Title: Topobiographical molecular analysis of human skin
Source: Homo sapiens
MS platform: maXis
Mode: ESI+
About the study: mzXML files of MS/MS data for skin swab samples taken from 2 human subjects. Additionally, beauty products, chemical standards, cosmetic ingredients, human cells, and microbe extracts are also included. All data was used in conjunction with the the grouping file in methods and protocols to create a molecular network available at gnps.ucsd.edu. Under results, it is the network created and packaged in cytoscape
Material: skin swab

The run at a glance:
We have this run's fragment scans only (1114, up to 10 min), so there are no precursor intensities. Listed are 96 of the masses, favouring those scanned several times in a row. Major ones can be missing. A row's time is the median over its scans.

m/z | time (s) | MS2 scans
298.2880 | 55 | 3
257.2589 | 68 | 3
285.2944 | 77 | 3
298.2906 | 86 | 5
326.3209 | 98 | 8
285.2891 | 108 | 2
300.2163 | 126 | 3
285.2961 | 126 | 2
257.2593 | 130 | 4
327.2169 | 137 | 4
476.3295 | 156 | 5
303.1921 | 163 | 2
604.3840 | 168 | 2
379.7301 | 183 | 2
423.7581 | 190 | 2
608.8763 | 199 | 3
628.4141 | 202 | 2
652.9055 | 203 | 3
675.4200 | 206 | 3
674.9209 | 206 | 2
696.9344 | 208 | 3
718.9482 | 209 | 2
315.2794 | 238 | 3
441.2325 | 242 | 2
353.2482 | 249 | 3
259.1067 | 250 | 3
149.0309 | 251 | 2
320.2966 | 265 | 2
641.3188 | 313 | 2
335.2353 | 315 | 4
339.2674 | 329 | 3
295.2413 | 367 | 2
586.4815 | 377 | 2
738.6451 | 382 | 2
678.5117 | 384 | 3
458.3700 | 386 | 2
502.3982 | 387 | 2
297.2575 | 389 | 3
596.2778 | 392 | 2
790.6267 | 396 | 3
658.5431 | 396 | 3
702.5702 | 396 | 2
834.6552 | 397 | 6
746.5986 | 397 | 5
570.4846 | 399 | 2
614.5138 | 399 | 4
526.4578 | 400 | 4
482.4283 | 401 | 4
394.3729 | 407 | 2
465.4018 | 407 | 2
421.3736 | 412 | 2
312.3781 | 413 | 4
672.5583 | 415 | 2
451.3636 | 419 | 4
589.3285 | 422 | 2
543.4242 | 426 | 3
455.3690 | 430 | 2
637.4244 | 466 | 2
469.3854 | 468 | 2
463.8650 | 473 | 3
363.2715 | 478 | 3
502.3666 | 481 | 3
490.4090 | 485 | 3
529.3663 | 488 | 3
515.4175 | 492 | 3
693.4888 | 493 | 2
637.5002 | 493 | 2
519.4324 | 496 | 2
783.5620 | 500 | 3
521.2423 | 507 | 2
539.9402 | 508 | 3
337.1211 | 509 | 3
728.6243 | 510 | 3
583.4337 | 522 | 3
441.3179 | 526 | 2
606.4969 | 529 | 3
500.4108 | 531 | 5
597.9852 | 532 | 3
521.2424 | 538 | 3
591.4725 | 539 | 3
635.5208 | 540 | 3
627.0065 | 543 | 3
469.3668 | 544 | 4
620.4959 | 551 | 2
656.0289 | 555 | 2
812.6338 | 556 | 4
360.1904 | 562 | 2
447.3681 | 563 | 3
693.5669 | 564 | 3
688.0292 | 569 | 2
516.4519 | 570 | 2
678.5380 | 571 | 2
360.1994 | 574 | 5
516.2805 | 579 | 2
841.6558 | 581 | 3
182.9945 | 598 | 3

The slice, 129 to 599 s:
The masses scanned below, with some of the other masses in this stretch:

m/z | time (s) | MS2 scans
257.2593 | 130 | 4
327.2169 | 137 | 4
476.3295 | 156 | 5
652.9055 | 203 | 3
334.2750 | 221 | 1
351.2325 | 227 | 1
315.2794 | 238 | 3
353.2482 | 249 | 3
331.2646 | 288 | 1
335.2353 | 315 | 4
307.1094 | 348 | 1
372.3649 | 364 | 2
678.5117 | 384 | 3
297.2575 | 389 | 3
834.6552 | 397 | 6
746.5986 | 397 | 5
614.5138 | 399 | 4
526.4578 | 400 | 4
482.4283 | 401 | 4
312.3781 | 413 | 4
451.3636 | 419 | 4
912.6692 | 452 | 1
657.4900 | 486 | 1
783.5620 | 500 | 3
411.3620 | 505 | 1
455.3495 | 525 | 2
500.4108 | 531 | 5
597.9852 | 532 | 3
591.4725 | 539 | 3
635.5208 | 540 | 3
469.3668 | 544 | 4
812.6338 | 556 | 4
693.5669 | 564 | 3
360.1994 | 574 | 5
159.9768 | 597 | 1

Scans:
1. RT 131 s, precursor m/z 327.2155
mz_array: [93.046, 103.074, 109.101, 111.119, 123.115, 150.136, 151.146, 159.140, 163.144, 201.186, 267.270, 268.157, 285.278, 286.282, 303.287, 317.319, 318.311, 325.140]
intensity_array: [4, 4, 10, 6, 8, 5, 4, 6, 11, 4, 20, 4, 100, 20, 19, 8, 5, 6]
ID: Ion formula probably C18H31O5+. The call may need more than this one scan. Some main peaks are unassigned, so the spectrum may be mixed.

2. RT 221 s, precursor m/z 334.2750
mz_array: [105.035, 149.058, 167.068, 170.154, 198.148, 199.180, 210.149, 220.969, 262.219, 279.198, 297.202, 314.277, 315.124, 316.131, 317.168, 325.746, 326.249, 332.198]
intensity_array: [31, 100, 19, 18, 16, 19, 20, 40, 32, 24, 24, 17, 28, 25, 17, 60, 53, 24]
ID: Ion formula probably C21H36NO2+. Some main peaks are unassigned, so the spectrum may be mixed.

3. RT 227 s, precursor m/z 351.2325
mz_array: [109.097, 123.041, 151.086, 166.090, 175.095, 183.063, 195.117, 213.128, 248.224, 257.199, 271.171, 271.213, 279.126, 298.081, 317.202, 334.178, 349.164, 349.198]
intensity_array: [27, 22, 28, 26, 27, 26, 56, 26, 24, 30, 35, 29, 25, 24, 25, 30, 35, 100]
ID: Ion formula probably C22H32NaO2+. Another ion of the same compound would help confirm this.

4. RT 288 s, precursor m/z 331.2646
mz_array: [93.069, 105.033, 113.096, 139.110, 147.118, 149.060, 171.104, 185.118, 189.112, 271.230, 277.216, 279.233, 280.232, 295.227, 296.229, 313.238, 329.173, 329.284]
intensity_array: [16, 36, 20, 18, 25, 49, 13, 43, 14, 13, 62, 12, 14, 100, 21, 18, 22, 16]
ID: Ion formula probably C22H35O2+. This scan alone may not settle the call.

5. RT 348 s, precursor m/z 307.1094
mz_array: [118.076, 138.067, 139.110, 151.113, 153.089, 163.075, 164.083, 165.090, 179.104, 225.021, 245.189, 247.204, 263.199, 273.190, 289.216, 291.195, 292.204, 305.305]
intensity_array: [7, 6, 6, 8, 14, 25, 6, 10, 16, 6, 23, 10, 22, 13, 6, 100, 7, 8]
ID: Ion formula probably C18H15N2O3+. The call may need more than this one scan. Some main peaks are unassigned, so the spectrum may be mixed.

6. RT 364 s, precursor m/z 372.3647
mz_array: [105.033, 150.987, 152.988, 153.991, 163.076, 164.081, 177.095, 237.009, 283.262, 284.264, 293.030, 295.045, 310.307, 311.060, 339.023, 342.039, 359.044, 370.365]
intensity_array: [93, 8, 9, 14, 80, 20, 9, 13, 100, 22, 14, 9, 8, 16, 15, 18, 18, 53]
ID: Ion formula probably C22H47N2O2+. What was isolated is the M+1 isotope of that ion.

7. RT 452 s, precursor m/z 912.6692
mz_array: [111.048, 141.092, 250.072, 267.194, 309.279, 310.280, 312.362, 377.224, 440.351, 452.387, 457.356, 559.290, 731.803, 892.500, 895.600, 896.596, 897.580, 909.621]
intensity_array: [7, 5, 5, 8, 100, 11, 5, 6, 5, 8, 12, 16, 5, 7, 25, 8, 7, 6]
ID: Ion formula probably C49H96NNaO10P+. Another ion of the same compound would help confirm this. (p = 0.66).
Peaks:
141.092 C8H13O2+
309.279 C20H37O2+
312.362 C21H46N+

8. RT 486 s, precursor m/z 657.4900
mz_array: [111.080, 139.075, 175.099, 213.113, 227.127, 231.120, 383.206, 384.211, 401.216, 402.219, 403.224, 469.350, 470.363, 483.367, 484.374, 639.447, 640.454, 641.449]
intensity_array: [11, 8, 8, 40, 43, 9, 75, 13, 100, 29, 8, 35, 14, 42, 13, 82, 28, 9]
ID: Ion formula probably C37H69O9+. Another ion of the same compound would help confirm this. (p = 0.90).
Peaks:
111.080 C7H11O+
139.075 C8H11O2+
213.113 C11H17O4+
227.127 C12H19O4+
231.120 C11H19O5+
401.216 C20H33O8+
469.350 C27H49O6+
483.367 C28H51O6+

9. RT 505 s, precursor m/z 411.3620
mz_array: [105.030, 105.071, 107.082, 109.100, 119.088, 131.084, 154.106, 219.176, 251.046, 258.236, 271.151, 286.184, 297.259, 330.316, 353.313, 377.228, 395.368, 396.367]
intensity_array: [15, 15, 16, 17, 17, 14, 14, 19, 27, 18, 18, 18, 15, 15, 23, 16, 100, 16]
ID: Ion formula probably C29H47O+. Another ion of the same compound would help confirm this. Some main peaks are unassigned, so the spectrum may be mixed.

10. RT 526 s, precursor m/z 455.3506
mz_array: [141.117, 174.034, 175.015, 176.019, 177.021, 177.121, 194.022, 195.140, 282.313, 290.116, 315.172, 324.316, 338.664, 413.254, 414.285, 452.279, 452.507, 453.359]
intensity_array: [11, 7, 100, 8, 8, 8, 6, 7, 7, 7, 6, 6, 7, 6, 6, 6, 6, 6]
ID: Ion formula probably C30H47O3+. Another ion of the same compound would help confirm this. Some main peaks are unassigned, so the spectrum may be mixed.

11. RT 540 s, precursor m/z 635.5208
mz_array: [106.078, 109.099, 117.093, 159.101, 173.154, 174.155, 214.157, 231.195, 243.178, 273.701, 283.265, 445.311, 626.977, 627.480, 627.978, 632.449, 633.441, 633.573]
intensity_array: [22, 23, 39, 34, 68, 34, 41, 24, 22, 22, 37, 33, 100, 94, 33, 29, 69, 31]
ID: Ion formula probably C39H71O6+. This scan alone may not settle the call.

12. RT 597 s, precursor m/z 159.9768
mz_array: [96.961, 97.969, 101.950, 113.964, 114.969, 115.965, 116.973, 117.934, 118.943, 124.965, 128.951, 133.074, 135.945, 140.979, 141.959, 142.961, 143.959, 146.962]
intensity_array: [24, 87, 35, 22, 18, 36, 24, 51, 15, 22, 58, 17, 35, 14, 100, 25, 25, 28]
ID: Reads as inorganic or metal-containing ion. This scan alone may not settle the call. (p = 0.73)

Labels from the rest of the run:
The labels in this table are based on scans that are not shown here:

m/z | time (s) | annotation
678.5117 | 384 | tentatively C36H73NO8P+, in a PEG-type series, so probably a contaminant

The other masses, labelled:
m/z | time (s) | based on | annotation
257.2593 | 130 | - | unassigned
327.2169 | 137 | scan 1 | tentatively C18H31O5+ (the spectrum may be mixed)
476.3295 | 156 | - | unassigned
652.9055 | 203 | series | probably a PEG-type polymer or detergent, in a series with steps of C2H4O
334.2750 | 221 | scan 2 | tentatively C21H36NO2+ (the spectrum may be mixed)
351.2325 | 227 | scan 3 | tentatively C22H32NaO2+
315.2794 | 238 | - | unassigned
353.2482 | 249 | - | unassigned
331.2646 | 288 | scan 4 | tentatively C22H35O2+
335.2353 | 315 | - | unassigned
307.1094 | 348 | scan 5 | tentatively C18H15N2O3+ (the spectrum may be mixed)
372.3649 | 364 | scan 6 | perhaps an isotope peak of C22H47N2O2+
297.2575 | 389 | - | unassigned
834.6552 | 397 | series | probably a PEG-type polymer or detergent, in a series with steps of C2H4O
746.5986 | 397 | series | probably a PEG-type polymer or detergent, in a series with steps of C2H4O
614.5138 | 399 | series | probably a PEG-type polymer or detergent, in a series with steps of C2H4O
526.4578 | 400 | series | probably a PEG-type polymer or detergent, in a series with steps of C2H4O
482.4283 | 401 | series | probably a PEG-type polymer or detergent, in a series with steps of C2H4O
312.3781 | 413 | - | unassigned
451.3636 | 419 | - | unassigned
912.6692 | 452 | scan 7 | tentatively C49H96NNaO10P+
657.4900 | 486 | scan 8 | tentatively C37H69O9+
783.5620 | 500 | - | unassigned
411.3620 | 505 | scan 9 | tentatively C29H47O+ (the spectrum may be mixed)
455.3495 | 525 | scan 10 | tentatively C30H47O3+ (the spectrum may be mixed)
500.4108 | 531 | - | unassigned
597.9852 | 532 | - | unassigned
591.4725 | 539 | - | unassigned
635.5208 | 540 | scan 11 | tentatively C39H71O6+
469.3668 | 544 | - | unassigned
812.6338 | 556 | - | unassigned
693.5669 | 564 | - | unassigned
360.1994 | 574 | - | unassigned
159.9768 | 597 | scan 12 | probably an inorganic or metal-containing ion